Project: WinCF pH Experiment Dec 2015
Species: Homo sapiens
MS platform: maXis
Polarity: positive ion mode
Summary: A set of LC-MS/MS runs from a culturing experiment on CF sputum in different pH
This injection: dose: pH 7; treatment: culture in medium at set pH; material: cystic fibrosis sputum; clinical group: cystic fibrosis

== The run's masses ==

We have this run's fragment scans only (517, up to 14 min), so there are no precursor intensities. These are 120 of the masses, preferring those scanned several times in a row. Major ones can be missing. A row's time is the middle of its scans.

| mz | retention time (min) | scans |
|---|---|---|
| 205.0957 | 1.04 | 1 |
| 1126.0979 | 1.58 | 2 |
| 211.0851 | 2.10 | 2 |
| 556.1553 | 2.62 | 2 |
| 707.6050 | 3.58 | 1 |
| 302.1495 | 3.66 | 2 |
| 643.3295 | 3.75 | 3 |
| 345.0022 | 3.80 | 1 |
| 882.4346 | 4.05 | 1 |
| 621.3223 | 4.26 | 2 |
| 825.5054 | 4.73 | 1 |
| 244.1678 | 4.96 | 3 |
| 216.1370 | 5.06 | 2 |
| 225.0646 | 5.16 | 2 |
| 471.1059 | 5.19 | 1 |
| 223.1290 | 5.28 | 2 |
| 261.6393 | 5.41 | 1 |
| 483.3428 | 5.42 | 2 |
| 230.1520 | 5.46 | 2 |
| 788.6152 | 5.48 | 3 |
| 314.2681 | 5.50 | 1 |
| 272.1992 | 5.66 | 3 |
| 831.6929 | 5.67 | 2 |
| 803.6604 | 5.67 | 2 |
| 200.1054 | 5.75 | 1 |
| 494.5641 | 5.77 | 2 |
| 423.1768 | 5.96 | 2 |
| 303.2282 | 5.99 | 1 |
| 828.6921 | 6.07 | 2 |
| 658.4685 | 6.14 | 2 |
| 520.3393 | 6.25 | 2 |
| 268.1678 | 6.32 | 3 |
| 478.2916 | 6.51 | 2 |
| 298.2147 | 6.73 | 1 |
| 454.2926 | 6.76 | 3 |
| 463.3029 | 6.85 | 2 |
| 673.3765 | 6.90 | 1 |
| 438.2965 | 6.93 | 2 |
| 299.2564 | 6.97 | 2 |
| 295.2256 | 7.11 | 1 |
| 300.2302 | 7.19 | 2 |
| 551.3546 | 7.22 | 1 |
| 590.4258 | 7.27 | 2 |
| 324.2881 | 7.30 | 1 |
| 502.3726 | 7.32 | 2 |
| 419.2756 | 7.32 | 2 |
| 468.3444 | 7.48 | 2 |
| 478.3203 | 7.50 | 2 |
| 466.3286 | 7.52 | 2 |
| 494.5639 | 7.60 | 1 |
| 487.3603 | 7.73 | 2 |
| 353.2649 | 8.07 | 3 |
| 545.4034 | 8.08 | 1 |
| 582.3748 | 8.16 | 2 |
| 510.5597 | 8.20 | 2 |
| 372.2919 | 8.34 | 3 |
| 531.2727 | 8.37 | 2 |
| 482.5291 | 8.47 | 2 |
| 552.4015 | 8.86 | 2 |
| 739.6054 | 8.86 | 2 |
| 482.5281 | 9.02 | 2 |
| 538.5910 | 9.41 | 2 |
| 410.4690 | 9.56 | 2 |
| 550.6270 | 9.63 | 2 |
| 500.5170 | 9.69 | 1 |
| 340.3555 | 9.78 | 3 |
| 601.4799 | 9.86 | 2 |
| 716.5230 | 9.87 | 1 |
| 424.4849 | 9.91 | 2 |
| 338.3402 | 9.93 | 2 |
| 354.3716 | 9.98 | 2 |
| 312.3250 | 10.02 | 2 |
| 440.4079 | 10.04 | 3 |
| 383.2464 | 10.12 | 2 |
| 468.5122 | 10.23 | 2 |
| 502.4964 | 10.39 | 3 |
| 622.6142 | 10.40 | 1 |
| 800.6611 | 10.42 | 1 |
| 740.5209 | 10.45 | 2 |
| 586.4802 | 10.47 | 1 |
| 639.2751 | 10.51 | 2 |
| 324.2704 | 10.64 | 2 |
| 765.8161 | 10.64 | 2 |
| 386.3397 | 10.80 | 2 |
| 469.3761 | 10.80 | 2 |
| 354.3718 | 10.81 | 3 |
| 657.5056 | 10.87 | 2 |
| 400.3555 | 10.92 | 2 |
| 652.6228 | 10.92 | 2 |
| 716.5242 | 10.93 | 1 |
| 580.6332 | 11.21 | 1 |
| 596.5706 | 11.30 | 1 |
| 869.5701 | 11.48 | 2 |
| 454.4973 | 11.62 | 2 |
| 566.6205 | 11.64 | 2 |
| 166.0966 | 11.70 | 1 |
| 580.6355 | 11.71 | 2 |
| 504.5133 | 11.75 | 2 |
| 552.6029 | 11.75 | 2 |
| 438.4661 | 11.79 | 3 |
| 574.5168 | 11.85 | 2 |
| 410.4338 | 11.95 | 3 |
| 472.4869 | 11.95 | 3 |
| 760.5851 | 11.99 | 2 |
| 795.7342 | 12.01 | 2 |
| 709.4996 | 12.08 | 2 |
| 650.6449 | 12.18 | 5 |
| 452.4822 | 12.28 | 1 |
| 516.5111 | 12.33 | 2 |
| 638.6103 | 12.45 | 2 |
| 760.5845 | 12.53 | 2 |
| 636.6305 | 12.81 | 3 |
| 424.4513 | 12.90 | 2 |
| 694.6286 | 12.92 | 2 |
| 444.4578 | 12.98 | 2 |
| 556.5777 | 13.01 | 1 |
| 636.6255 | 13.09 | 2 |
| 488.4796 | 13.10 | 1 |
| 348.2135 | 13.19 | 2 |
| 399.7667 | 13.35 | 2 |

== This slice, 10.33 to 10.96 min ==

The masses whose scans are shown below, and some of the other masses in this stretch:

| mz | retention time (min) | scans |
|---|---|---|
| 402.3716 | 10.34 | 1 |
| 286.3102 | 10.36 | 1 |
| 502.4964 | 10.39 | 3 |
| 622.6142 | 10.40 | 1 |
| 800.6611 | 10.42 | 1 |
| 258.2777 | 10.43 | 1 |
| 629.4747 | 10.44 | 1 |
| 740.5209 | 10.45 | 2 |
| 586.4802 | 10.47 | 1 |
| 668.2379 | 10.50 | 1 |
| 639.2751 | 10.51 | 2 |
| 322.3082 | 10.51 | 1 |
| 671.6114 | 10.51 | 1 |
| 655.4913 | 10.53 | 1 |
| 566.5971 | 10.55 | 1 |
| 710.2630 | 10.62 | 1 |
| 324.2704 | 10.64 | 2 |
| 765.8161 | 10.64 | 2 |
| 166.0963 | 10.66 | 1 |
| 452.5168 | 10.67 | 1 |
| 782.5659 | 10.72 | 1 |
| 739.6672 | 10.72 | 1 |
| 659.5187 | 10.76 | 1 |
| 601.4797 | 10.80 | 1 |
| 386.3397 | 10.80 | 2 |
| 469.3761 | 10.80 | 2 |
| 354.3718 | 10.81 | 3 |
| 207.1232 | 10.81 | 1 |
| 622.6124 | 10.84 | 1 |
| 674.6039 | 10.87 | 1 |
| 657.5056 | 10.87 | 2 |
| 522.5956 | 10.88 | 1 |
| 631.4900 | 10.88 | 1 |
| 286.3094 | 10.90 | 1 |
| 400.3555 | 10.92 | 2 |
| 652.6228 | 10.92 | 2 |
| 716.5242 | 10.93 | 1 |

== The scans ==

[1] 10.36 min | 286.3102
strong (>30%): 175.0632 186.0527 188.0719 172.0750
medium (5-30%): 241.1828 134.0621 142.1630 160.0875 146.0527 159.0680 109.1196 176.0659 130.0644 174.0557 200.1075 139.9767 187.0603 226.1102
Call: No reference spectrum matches. Formula: undetermined.

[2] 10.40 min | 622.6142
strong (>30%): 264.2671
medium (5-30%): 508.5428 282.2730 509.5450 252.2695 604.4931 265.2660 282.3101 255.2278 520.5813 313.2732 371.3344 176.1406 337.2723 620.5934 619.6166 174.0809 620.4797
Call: Tentatively the lipid Cer 40:1;O2 (C40H79NO3, [M+H]+). A better scan would help confirm this. (p = 0.67).
Annotated peaks:
m/z 520.5813 C36H74N+
m/z 508.5428 C34H70NO+
m/z 337.2723 C21H37O3+
m/z 313.2732 C19H37O3+
m/z 264.2671 C18H34N+

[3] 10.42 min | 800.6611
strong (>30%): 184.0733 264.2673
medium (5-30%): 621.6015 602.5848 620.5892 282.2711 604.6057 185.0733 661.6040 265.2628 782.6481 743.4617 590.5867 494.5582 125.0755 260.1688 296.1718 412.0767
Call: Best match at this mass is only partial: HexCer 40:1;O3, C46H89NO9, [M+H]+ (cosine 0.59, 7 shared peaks). Formula: undetermined.

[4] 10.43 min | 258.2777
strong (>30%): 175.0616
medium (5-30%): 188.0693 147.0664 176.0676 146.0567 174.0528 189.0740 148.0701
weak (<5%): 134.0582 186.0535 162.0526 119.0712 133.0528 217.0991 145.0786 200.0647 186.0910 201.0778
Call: Tentative composition C16H36NO+. Much of the strong signal is not assigned to this ion.

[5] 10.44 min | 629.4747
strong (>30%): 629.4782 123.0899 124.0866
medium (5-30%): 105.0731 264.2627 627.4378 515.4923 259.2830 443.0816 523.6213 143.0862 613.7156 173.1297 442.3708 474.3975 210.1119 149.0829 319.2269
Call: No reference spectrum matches. Formula: undetermined.

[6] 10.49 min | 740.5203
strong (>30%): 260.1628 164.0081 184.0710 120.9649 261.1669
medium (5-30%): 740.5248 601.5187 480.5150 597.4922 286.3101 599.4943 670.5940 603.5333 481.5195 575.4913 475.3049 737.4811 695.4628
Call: Tentative composition C39H76NNaO8P+. A better scan would help confirm this. (p = 0.72).
Annotated peaks:
m/z 740.5248 C39H76NNaO8P+ precursor
m/z 695.4628 C37H69NaO8P+ loss of C2H7N
m/z 480.5150 C32H66NO+
m/z 286.3101 C18H40NO+
m/z 164.0081 C2H8NNaO4P+

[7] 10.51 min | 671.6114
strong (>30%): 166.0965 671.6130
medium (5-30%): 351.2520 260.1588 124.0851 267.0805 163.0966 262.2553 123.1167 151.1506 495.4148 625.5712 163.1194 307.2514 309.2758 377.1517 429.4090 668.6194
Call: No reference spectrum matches. Formula: undetermined. Precursor loses C2H6O to 625.5712. By mass alone: 123.1167 C9H15+.

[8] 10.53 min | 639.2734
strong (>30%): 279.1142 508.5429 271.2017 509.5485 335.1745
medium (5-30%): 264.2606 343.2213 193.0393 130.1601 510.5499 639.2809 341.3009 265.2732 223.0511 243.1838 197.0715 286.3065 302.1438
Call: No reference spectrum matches. Formula: undetermined.

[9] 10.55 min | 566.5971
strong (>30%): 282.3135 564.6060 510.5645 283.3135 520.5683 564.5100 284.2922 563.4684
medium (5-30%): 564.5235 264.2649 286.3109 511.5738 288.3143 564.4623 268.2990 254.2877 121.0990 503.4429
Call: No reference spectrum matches. Formula: undetermined.

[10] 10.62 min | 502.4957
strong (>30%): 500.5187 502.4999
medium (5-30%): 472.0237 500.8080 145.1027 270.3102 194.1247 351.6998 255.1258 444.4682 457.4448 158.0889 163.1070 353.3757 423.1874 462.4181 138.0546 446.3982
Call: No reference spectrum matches. Formula: undetermined.

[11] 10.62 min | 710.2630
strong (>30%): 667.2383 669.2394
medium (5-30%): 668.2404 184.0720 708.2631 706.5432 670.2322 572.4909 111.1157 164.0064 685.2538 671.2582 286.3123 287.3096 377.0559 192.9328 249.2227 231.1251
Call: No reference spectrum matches. Formula: undetermined. By mass alone: 111.1157 C8H15+.

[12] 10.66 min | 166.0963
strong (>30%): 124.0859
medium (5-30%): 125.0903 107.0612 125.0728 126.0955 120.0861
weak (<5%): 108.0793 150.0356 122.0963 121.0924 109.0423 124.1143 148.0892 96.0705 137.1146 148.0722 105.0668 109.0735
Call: C8H12N3O+; most likely C8H11N3O as [M+H]+. No structure assigned. A better scan would help confirm this. (p = 0.85).
Annotated peaks:
m/z 124.0859 C6H10N3+ loss of C2H2O
m/z 108.0793 C7H10N+ loss of CH2N2O

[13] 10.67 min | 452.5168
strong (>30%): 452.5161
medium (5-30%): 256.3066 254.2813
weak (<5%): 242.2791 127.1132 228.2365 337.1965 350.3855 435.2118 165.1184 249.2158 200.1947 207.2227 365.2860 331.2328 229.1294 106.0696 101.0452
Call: Tentative composition C31H66N+.

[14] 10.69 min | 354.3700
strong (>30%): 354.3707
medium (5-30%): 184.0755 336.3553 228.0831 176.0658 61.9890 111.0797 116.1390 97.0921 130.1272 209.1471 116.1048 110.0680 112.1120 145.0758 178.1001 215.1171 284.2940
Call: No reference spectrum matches. Formula: undetermined. By mass alone: 112.1120 C7H14N+.

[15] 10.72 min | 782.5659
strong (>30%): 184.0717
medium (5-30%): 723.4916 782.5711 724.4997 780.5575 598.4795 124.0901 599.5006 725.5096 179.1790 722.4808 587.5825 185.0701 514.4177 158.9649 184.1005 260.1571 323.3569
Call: Probably PC 36:4, C44H80NO8P, as [M+H]+. (p = 0.75).
Annotated peaks:
m/z 782.5711 C44H81NO8P+ precursor
m/z 725.5096 C41H74O8P+ loss of C3H7N
m/z 724.4997 C41H73O8P+•
m/z 723.4916 C41H72O8P+ loss of C3H9N
m/z 722.4808 C41H71O8P+•
m/z 599.5006 C39H67O4+
m/z 184.0717 C5H15NO4P+
m/z 179.1790 C13H23+

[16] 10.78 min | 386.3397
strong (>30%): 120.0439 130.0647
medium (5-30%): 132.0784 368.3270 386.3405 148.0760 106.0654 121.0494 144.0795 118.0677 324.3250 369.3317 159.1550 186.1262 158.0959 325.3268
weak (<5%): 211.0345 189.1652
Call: Tentative composition C26H44NO+. (p = 0.84).
Structure candidates for C26H43NO [M+H]+, most likely first:
18-(1H-indol-3-yl)octadecan-1-ol, OCCCCCCCCCCCCCCCCCCc1c[nH]c2ccccc12: 0.07
2-octadecyl-1,2-dihydroindol-3-one, CCCCCCCCCCCCCCCCCCC1Nc2ccccc2C1=O: 0.05
4-nonadecoxybenzonitrile, CCCCCCCCCCCCCCCCCCCOc1ccc(C#N)cc1 (in silico): 0.04
something else: 0.84
Annotated peaks:
m/z 386.3405 C26H44NO+ precursor
m/z 186.1262 C13H16N+
m/z 158.0959 C11H12N+
m/z 148.0760 C9H10NO+
m/z 144.0795 C10H10N+
m/z 130.0647 C9H8N+
m/z 120.0439 C7H6NO+
m/z 106.0654 C7H8N+

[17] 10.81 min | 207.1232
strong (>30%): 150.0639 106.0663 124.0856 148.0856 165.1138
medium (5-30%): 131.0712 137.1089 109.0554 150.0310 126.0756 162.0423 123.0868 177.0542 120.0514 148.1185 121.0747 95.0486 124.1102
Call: Tentative composition C10H15N4O+. Another ion of the same compound would help confirm this. Much of the strong signal is not assigned to this ion.

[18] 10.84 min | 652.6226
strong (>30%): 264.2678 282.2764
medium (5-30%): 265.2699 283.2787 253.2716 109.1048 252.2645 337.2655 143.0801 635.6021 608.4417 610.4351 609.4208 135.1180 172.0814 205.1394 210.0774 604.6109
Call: Probably Cer 41:1;O3, C41H81NO4, as [M+H]+. Much of the strong signal is not assigned to this ion.

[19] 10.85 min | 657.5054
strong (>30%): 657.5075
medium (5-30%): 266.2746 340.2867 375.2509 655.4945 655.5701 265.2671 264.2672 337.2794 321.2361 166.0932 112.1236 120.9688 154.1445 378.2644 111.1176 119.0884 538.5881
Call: Tentative composition C39H70NaO6+. This spectrum alone may not be enough to confirm it. Much of the strong signal is not assigned to this ion.

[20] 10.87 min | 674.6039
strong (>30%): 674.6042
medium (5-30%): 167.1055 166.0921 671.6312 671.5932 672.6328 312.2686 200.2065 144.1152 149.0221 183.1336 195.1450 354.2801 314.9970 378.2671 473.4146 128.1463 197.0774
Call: Appears at about the same time as scan 18, and together they fit one molecule, C41H81NO4, as [M+H]+ there and [M+Na]+ here. The ion is then C41H81NNaO4+.

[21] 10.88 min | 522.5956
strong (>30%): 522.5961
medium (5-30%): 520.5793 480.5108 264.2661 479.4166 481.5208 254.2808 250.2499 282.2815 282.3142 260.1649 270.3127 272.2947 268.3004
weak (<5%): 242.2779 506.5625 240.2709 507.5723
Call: Tentative composition C36H76N+.

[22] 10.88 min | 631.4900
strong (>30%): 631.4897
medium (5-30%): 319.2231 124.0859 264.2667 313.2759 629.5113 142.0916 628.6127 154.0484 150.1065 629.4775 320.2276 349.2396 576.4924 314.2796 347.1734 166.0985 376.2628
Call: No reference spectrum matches. Formula: undetermined. By mass alone: 124.0859 C6H10N3+.

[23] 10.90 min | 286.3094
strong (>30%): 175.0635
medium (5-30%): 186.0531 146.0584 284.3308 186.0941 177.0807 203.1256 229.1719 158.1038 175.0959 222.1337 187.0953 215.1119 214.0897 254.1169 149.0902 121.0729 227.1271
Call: Tentative composition C18H40NO+. Much of the strong signal is not assigned to this ion.

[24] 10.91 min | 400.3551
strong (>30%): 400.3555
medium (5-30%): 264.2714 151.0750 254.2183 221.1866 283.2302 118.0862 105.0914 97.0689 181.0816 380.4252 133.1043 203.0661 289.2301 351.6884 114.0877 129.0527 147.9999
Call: Tentative composition C27H46NO+. A better scan would help confirm this.

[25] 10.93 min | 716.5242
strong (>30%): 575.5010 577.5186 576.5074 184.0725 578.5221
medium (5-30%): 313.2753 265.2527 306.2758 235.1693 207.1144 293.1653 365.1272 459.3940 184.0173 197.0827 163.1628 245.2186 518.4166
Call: Tentative composition C39H75NO8P+. A better scan would help confirm this. (p = 0.72).
Annotated peaks:
m/z 577.5186 C37H69O4+
m/z 576.5074 C33H71NO4P+
m/z 575.5010 C37H67O4+
m/z 518.4166 C32H56NO4+
m/z 459.3940 C27H56O3P+
m/z 313.2753 C22H35N+•
m/z 306.2758 C20H36NO+
m/z 265.2527 C18H33O+
m/z 235.1693 C15H23O2+
m/z 207.1144 C9H20O3P+
m/z 197.0827 C13H11NO+•
m/z 184.0725 C5H15NO4P+

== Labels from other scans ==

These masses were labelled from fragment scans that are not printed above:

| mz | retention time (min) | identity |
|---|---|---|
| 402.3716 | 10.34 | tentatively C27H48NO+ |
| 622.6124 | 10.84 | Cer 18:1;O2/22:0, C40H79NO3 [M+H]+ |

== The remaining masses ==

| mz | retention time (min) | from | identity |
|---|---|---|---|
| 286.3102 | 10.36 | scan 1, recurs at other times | unknown (perhaps background, or a peak's tail) |
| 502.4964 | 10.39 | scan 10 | unknown |
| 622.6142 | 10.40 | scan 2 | tentatively Cer 40:1;O2, C40H79NO3 [M+H]+ |
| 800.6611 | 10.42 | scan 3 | unknown |
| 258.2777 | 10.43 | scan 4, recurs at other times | tentatively C16H36NO+ (the spectrum may be mixed) (perhaps background, or a peak's tail) |
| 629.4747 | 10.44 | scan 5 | unknown |
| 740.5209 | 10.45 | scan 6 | tentatively C39H76NNaO8P+ |
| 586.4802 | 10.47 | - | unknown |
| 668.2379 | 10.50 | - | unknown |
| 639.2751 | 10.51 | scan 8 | unknown |
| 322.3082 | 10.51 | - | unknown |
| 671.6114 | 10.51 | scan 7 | unknown |
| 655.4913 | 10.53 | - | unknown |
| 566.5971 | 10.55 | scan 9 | unknown |
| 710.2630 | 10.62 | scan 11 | unknown |
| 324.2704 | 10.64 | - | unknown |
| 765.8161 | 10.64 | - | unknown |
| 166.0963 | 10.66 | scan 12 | probably C8H11N3O [M+H]+ |
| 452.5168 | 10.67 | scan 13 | tentatively C31H66N+ |
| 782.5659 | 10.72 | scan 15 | likely PC 36:4, C44H80NO8P [M+H]+ |
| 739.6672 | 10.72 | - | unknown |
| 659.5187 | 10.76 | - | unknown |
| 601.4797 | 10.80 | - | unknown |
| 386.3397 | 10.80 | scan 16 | tentatively C26H44NO+ |
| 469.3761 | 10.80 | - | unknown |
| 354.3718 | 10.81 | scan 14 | unknown |
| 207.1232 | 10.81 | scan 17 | tentatively C10H15N4O+ (the spectrum may be mixed) |
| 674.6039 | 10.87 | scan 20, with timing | probably [M+Na]+ of the molecule that gives 652.6228 (likely Cer 41:1;O3) |
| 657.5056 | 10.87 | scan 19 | tentatively C39H70NaO6+ (the spectrum may be mixed) |
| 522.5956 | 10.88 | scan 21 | tentatively C36H76N+ |
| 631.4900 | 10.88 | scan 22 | unknown |
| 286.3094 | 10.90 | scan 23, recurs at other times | tentatively C18H40NO+ (the spectrum may be mixed) (perhaps background, or a peak's tail) |
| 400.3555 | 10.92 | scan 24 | tentatively C27H46NO+ |
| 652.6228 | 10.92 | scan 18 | likely Cer 41:1;O3, C41H81NO4 [M+H]+ (the spectrum may be mixed) |
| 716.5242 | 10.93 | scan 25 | tentatively C39H75NO8P+ |

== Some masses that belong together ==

- At 10.92 min, 2 masses probably come from one molecule, likely Cer 41:1;O3 (C41H81NO4): 652.6228 [M+H]+ and 674.6039 [M+Na]+.